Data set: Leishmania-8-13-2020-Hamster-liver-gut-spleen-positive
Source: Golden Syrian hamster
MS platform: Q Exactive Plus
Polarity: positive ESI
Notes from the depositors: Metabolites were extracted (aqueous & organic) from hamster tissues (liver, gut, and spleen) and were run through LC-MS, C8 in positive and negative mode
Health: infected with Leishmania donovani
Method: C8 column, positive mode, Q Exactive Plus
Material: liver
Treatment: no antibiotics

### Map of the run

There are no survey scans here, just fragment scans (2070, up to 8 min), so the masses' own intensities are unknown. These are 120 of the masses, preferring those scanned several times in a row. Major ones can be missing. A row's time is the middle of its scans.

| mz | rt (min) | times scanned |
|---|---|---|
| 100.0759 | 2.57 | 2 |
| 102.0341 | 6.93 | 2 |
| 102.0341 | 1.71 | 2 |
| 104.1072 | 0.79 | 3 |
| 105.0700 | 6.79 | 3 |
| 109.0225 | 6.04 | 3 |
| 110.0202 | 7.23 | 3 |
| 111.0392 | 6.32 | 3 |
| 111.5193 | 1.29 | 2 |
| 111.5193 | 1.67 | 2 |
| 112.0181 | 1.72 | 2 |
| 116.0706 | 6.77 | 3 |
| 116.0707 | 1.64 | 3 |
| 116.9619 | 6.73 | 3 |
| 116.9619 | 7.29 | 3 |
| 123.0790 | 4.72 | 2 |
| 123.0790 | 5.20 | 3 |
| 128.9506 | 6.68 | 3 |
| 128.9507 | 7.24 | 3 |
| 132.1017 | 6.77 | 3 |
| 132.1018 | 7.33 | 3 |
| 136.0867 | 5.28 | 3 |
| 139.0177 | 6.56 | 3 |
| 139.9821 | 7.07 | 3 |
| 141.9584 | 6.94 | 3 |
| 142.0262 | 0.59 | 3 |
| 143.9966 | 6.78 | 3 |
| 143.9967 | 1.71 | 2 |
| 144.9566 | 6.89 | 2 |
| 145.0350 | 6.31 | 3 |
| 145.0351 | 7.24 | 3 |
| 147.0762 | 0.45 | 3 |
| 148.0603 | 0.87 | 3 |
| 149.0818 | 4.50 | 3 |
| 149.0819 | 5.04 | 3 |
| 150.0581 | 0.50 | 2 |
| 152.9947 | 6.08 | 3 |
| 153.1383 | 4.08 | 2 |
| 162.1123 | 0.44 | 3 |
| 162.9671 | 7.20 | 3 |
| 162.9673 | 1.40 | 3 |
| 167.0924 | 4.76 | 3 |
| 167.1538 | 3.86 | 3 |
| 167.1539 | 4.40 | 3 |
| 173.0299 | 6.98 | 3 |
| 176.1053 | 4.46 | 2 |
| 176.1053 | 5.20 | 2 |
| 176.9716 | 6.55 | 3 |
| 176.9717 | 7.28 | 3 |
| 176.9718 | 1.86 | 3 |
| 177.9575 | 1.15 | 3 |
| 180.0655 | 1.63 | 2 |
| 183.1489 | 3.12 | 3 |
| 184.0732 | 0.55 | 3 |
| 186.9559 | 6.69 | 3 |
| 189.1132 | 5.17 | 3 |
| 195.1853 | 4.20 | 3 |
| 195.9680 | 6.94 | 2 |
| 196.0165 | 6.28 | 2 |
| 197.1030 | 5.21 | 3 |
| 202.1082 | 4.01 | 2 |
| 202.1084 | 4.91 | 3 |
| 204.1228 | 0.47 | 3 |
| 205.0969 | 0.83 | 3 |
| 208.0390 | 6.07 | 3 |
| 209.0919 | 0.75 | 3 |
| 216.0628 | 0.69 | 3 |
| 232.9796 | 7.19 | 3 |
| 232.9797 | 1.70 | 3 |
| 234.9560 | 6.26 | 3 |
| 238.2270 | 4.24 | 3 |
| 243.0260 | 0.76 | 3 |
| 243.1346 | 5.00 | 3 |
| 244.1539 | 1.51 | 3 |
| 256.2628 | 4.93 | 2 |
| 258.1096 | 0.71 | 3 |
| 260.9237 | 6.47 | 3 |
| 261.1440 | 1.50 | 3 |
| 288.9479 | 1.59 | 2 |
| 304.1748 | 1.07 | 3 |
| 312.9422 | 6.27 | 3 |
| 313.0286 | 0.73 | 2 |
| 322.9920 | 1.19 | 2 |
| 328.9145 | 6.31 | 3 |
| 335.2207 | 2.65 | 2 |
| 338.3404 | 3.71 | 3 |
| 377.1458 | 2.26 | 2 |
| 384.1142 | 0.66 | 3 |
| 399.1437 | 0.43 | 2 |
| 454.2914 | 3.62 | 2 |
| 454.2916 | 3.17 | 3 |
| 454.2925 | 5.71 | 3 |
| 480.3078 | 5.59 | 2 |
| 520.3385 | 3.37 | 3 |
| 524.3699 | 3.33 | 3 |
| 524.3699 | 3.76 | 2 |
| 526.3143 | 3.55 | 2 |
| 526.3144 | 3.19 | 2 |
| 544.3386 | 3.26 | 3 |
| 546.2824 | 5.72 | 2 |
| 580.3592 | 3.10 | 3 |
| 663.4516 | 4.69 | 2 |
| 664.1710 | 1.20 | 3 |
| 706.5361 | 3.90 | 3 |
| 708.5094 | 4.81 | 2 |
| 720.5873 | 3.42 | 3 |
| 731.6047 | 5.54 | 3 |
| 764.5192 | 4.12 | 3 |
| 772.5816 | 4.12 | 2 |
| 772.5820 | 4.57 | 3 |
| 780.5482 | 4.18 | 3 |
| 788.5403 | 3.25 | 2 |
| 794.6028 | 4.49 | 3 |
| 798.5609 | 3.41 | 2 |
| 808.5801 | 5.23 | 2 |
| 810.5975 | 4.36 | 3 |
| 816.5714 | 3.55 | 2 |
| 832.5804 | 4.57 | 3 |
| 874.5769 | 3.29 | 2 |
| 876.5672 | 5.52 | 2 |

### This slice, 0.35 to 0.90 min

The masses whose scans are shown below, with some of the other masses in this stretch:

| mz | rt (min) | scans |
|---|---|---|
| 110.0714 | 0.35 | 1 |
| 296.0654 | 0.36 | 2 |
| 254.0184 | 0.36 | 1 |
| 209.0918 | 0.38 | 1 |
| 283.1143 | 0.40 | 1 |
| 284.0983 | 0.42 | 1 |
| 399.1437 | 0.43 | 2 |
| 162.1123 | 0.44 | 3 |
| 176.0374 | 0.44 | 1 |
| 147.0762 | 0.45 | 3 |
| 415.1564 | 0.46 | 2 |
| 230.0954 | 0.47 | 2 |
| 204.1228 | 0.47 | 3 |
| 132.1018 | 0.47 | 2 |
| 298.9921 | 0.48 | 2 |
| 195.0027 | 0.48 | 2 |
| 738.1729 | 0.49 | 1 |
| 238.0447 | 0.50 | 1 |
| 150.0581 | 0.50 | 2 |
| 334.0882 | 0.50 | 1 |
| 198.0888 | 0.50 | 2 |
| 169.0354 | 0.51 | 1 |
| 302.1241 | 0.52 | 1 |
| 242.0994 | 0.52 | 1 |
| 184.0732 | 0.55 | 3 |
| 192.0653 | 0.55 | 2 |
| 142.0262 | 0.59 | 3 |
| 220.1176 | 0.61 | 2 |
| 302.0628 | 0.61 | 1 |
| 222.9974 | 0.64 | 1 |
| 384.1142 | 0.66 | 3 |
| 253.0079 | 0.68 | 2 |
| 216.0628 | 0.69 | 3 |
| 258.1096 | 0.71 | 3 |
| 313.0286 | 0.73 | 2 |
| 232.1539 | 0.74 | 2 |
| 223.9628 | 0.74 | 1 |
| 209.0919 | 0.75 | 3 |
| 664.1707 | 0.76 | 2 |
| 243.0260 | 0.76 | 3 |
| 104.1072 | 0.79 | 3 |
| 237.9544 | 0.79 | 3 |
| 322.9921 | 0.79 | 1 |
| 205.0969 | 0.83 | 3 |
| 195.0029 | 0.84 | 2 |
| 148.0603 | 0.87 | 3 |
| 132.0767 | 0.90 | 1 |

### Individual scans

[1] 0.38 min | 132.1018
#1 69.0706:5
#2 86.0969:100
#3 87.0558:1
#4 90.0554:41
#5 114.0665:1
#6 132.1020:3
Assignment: Tentatively Leucine, CC(C)CC(N)C(=O)O or a related isomer (C6H13NO2, [M+H]+).
Assigned peaks: 132.1020 C6H14NO2+ precursor; 90.0554 C3H8NO2+ (loss of C3H6); 86.0969 C5H12N+ (loss of CH2O2); 69.0706 C5H9+ (loss of CH5NO2)

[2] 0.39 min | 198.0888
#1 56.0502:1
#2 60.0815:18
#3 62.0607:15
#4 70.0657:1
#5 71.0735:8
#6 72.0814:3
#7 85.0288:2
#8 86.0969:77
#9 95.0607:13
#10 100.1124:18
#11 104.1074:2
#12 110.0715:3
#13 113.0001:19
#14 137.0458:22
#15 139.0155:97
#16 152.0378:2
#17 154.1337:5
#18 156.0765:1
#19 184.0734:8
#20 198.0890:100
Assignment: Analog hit: Phosphocholine | C[N+](C)(C)CCOP(=O)([O-])O | [M+H]+ | delta +14.0157 | +CH2. Ion C6H17NO4P+, neutral C6H16NO4P. The formula is firmer than the structure.
Assigned peaks: 198.0890 C6H17NO4P+ precursor; 139.0155 C3H8O4P+ (loss of C3H9N); 113.0001 CH6O4P+ (loss of C5H11N); 104.1074 C5H14NO+ (loss of CH3O3P); 100.1124 C6H14N+ (loss of H3PO4); 86.0969 C5H12N+ (loss of CH5O4P); 72.0814 C4H10N+ (loss of C2H7O4P); 70.0657 C4H8N+; 60.0815 C3H10N+ (loss of C3H7O4P); 56.0502 C3H6N+

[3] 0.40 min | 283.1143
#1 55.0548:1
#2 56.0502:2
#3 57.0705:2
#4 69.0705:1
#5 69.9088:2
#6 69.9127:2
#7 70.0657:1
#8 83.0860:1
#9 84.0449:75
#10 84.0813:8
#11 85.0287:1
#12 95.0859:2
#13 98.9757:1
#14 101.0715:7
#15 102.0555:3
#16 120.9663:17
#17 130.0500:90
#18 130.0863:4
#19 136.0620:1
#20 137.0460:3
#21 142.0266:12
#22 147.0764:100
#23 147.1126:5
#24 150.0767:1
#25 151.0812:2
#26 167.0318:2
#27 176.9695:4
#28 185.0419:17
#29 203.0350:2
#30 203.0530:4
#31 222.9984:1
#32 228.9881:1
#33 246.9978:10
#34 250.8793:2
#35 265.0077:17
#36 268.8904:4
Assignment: Tentative composition C12H20NaO6+. This spectrum alone may not be enough to confirm it. Some main peaks are unassigned, so the spectrum may be mixed.

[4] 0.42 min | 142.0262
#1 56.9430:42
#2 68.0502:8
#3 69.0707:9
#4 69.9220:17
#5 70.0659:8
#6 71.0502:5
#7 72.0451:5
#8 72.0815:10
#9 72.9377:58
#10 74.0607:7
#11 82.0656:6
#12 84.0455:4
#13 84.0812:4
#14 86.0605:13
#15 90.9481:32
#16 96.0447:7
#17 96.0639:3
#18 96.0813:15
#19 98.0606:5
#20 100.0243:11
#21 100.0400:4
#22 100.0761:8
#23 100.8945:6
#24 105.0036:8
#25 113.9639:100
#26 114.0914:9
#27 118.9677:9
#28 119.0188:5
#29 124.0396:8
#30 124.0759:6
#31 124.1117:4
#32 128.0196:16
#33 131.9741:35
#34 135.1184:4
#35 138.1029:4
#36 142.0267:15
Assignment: Likely inorganic or metal-containing ion.

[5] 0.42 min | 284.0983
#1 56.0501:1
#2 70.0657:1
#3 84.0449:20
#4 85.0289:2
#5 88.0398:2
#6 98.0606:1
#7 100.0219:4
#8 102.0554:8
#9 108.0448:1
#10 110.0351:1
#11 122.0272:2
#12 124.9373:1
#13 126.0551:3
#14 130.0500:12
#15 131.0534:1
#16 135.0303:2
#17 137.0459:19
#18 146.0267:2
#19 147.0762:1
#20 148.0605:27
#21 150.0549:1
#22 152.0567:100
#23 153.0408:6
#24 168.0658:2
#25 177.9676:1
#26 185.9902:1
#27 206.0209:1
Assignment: Tentatively Guanosine, Nc1nc2c(ncn2C2OC(CO)C(O)C2O)c(=O)[nH]1 (C10H13N5O5, [M+H]+).
Assigned peaks: 153.0408 C5H5N4O2+ (loss of C5H9NO3); 152.0567 C5H6N5O+ (loss of C5H8O4); 148.0605 C5H10NO4+ (loss of C5H4N4O); 137.0459 C5H5N4O+ (loss of C5H9NO4); 130.0500 C5H8NO3+ (loss of C5H6N4O2); 102.0554 C4H8NO2+ (loss of C6H6N4O3); 84.0449 C4H6NO+
Ranked candidates for C10H13N5O5 [M+H]+: Guanosine, Nc1nc2c(ncn2C2OC(CO)C(O)C2O)c(=O)[nH]1: 0.69; none of these: 0.31

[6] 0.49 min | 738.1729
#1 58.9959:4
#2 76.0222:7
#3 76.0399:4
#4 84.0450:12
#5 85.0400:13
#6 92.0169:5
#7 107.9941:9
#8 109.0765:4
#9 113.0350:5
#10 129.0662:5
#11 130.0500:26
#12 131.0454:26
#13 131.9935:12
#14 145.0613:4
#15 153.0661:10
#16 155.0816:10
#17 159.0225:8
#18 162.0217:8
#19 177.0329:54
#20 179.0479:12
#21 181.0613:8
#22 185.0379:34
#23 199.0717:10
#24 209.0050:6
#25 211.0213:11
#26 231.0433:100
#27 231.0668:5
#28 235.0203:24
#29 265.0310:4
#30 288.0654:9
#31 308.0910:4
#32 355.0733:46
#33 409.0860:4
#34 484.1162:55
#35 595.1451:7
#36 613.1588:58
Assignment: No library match. No confident formula. Low-mass fragments fit 130.0500 C5H8NO3+, 129.0662 C5H9N2O2+, 85.0400 C3H5N2O+, 84.0450 C4H6NO+.

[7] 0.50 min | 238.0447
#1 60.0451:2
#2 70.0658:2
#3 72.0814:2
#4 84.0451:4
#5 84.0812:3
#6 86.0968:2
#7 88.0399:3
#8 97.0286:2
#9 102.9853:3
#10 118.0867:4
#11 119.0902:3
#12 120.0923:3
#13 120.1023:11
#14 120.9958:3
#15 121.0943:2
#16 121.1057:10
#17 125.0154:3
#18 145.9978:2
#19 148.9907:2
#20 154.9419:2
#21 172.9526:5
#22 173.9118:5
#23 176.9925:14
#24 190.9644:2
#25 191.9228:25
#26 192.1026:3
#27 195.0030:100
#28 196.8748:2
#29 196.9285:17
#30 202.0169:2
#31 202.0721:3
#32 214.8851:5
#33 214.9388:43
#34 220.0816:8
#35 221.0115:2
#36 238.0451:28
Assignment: [M+Na]+ of C5H14NO6P, probably glycerol-3-phosphoethanolamine, NCCOP(=O)(O)OCC(O)CO. A better scan would help confirm this.
Assigned peaks: 238.0451 C5H14NNaO6P+ precursor; 195.0030 C3H9NaO6P+ (loss of C2H5N); 176.9925 C3H7NaO5P+ (loss of C2H7NO); 120.1023 C5H14NO2+ (loss of NaO4P)
Ranked candidates for C5H14NO6P [M+Na]+: glycerol-3-phosphoethanolamine, NCCOP(=O)(O)OCC(O)CO: 0.77; none of these: 0.23

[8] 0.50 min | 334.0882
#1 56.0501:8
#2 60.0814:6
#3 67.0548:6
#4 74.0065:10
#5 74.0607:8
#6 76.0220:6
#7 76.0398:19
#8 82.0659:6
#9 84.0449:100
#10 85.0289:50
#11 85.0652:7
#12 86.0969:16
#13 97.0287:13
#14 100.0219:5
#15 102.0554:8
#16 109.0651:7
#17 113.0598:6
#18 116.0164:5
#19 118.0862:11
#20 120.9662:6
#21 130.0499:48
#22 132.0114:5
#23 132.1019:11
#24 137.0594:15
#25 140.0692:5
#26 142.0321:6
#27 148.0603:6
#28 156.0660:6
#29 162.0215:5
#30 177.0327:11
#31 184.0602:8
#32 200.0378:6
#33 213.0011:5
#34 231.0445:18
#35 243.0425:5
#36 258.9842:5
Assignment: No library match. Formula candidates: C12H20N3O4S2+ 0.25; C11H16N3O9+ 0.08. Low-mass fragments fit 156.0660 C7H10NO3+, 130.0499 C5H8NO3+, 118.0862 C5H12NO2+, 109.0651 C7H9O+, 102.0554 C4H8NO2+, 97.0287 C5H5O2+, 86.0969 C5H12N+, 85.0652 C5H9O+, 85.0289 C4H5O2+, 84.0449 C4H6NO+, 82.0659 C5H8N+, 76.0398 C2H6NO2+, 74.0607 C3H8NO+, 67.0548 C5H7+, 60.0814 C3H10N+, 56.0501 C3H6N+.

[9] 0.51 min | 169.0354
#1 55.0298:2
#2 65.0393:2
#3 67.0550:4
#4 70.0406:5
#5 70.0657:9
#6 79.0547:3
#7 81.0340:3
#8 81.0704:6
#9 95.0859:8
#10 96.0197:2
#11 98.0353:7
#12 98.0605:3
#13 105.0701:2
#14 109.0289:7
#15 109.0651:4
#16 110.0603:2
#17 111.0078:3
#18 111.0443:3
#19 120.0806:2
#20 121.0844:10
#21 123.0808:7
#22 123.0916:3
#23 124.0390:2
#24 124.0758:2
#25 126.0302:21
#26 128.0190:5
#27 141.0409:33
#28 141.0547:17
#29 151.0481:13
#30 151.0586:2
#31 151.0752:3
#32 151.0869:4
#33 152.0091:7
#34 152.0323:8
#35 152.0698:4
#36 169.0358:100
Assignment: Tentatively Uric acid, O=c1[nH]c(=O)c2[nH]c(O)nc2[nH]1 (C5H4N4O3, [M+H]+).

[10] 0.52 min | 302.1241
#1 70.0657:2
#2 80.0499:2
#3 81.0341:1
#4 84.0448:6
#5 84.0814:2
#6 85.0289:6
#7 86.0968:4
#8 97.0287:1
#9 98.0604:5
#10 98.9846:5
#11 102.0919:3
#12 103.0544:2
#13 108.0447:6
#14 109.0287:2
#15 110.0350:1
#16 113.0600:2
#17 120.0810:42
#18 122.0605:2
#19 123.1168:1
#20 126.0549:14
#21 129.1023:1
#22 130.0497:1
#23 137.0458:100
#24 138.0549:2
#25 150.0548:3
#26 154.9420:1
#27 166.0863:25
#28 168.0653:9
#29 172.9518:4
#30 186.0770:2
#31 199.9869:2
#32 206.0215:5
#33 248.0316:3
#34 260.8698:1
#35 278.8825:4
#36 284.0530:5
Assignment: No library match. Formula candidates: C14H24NO2S2+ 0.21. Low-mass fragments fit 120.0810 C8H10N+, 108.0447 C6H6NO+, 85.0289 C4H5O2+, 84.0448 C4H6NO+.

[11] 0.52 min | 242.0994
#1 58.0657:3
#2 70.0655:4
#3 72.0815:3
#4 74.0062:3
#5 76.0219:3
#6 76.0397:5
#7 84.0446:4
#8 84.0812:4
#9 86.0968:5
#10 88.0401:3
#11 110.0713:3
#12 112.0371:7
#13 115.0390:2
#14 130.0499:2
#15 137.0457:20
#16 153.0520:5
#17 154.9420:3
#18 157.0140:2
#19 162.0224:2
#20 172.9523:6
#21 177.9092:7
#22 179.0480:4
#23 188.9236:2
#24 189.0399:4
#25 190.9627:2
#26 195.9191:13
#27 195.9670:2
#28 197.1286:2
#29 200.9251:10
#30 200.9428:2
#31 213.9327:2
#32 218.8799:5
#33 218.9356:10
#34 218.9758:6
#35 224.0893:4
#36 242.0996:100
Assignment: [M+Na]+ of C9H17NO5, probably pantothenic acid, CC(C)(CO)C(O)C(=O)NCCC(=O)O.

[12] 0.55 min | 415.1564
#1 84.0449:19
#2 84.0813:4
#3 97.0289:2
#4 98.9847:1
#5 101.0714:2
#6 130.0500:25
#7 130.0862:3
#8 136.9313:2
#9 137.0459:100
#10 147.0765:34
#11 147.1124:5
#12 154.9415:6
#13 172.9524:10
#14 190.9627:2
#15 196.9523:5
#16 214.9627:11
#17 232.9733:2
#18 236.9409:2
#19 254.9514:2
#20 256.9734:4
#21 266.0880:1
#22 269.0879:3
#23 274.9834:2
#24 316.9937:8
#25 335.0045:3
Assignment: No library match. No confident formula. Low-mass fragments fit 147.0765 C5H11N2O3+, 130.0500 C5H8NO3+, 84.0449 C4H6NO+.

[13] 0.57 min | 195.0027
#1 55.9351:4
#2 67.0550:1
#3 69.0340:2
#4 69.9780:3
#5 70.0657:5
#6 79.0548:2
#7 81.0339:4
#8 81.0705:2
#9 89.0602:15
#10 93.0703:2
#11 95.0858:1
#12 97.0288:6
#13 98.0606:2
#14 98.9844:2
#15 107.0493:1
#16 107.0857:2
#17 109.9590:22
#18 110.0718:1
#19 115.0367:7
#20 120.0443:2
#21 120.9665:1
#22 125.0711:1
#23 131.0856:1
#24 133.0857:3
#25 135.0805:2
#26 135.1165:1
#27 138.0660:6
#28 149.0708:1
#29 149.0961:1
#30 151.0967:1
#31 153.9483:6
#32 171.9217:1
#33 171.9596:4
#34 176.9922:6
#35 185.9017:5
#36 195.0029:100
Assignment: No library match. No confident formula. Mass differences fit H2O to 176.9922, HPO3 to 115.0367.

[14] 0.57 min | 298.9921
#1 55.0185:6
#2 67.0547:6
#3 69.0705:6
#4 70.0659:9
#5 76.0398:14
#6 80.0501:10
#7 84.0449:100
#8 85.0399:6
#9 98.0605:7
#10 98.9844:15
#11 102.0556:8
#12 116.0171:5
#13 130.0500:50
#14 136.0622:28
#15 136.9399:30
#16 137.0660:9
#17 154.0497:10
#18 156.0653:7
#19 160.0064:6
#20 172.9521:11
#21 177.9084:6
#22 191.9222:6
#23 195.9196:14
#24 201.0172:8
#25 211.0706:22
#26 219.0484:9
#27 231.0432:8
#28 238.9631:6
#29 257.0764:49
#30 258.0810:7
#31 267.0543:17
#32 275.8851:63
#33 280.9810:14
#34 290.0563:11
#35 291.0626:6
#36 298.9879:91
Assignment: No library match. No confident formula. Mass differences fit C6H10O5 to 136.9399. Low-mass fragments fit 98.0605 C5H8NO+, 85.0399 C3H5N2O+, 84.0449 C4H6NO+, 80.0501 C5H6N+, 76.0398 C2H6NO2+, 70.0659 C4H8N+, 69.0705 C5H9+, 67.0547 C5H7+, 55.0185 C3H3O+.

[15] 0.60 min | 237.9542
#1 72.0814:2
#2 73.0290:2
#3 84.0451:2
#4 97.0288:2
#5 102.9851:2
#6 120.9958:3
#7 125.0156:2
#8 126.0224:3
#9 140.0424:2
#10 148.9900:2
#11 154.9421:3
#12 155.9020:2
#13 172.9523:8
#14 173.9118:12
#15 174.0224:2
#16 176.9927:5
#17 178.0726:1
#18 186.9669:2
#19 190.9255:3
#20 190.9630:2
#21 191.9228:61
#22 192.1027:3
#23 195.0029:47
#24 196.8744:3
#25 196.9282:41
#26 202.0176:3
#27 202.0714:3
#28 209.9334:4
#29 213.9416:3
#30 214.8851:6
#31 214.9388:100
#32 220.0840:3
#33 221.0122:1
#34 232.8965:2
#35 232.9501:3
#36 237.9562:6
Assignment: Likely inorganic or metal-containing ion.

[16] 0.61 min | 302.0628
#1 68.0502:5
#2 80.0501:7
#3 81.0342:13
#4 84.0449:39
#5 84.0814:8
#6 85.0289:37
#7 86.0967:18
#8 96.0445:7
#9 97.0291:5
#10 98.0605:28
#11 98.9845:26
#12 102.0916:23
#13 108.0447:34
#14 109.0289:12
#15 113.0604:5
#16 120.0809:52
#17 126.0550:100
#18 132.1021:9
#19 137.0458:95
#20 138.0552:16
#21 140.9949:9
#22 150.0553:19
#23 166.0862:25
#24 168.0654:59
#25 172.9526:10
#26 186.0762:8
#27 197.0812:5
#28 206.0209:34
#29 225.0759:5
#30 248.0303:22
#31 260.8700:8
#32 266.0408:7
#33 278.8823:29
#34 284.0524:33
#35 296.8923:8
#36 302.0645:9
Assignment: Tentatively N-Acetyl-D-Glucosamine 6-Phosphate, CC(=O)NC1C(O)OC(COP(=O)(O)O)C(O)C1O (C8H16NO9P, [M+H]+).
Assigned peaks: 302.0645 C8H17NO9P+ precursor; 284.0524 C8H15NO8P+ (loss of H2O); 206.0209 C6H9NO5P+; 150.0553 C8H8NO2+; 140.9949 C2H6O5P+ (loss of C6H11NO4); 138.0552 C7H8NO2+; 137.0458 C4H9O5+ (loss of C4H8NO4P); 132.1021 C6H14NO2+ (loss of C2H3O7P); 126.0550 C6H8NO2+; 120.0809 C8H10N+; 113.0604 C6H9O2+ (loss of C2H8NO7P); 109.0289 C6H5O2+; 108.0447 C6H6NO+; 102.0916 C5H12NO+ (loss of C3H5O8P); 98.9845 H4O4P+; 98.0605 C5H8NO+; 97.0291 C5H5O2+; 96.0445 C5H6NO+; 86.0967 C5H12N+; 85.0289 C4H5O2+; 84.0814 C5H10N+; 84.0449 C4H6NO+; 81.0342 C5H5O+; 80.0501 C5H6N+; 68.0502 C4H6N+
Ranked candidates for C8H16NO9P [M+H]+: N-Acetyl-D-Glucosamine 6-Phosphate, CC(=O)NC1C(O)OC(COP(=O)(O)O)C(O)C1O: 0.68; CC(=O)NC(C=O)C(O)C(O)C(O)COP(=O)(O)O: 0.05; none of these: 0.27

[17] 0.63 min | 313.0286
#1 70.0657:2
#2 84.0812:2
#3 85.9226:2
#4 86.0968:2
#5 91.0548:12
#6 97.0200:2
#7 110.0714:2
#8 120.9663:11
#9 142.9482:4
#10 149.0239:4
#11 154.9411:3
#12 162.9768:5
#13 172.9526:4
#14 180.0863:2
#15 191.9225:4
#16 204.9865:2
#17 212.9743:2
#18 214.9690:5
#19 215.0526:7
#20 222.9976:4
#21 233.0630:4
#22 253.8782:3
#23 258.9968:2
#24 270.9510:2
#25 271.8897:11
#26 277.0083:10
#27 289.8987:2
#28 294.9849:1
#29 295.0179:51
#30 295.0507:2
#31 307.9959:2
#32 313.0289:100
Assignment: C7H15NaO10P+; most likely C7H15O10P as [M+Na]+. No structure assigned.

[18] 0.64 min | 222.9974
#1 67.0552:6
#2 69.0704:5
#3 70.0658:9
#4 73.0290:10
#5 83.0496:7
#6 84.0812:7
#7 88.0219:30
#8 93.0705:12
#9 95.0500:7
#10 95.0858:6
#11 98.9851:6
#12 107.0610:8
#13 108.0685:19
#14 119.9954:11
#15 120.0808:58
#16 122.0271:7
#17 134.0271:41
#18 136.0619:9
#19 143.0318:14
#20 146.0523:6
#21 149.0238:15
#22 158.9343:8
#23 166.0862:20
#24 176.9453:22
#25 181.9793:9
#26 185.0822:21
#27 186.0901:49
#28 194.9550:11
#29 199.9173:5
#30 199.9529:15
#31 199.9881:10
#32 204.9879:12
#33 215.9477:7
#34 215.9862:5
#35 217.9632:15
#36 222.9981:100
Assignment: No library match. No confident formula. Mass differences fit H2O to 204.9879, HPO3 to 143.0318.

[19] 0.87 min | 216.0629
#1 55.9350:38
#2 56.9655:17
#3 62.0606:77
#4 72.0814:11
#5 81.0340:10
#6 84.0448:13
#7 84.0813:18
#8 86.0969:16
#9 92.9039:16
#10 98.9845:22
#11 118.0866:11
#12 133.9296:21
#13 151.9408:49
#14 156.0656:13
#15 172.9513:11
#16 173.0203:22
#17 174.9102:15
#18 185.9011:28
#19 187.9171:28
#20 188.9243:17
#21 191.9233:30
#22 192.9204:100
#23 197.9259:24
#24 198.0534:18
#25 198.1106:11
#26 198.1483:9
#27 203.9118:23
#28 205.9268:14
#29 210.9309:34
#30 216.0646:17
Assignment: Tentative composition C5H15NO6P+. Some main peaks are unassigned, so the spectrum may be mixed.

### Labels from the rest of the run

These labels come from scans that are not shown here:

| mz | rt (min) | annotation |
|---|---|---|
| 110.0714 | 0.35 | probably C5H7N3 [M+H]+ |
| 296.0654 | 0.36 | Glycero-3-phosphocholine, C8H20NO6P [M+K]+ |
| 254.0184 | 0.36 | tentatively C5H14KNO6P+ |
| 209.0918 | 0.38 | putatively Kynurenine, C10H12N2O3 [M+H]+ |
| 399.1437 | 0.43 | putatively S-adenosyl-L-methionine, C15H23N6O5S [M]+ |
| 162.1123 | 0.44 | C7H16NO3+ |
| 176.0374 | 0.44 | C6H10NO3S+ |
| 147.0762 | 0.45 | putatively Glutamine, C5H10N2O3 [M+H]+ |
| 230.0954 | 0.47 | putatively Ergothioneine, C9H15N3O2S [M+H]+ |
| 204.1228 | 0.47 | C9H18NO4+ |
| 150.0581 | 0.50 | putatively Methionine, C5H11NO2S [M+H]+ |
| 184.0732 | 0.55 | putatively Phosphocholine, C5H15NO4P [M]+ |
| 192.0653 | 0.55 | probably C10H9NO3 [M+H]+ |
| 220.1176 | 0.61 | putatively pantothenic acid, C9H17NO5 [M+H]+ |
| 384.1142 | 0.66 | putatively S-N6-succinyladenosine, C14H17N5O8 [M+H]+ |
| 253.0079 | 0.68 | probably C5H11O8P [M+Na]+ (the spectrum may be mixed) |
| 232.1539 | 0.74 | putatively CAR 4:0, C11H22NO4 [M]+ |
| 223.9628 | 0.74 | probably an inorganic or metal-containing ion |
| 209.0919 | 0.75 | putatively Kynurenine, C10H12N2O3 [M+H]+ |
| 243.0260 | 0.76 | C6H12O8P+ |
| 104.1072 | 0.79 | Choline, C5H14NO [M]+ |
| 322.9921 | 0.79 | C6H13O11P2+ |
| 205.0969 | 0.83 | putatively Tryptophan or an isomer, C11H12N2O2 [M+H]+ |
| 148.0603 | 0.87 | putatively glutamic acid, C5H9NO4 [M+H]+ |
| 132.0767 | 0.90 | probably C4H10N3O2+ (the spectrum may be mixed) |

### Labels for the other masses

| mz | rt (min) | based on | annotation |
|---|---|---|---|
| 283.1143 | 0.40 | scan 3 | tentatively C12H20NaO6+ (the spectrum may be mixed) |
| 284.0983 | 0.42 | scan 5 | tentatively Guanosine, C10H13N5O5 [M+H]+ |
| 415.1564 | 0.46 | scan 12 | no label |
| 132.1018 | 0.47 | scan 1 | tentatively Leucine or an isomer, C6H13NO2 [M+H]+ |
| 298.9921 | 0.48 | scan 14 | no label |
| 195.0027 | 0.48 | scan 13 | no label |
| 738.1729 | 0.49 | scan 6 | no label |
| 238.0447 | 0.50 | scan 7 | likely glycerol-3-phosphoethanolamine, C5H14NO6P [M+Na]+ |
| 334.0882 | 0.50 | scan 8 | no label |
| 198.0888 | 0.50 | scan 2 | probably C6H16NO4P [M+H]+ |
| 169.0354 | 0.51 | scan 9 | tentatively Uric acid, C5H4N4O3 [M+H]+ |
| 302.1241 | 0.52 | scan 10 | no label |
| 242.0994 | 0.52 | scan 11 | likely pantothenic acid, C9H17NO5 [M+Na]+ |
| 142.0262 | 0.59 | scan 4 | probably an inorganic or metal-containing ion |
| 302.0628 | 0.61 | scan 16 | tentatively N-Acetyl-D-Glucosamine 6-Phosphate, C8H16NO9P [M+H]+ |
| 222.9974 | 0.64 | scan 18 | no label |
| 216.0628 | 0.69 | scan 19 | tentatively C5H15NO6P+ (the spectrum may be mixed) |
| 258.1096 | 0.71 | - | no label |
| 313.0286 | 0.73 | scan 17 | probably C7H15O10P [M+Na]+ |
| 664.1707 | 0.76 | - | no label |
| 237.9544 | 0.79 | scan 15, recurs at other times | probably an inorganic or metal-containing ion (perhaps background, or a peak's tail) |
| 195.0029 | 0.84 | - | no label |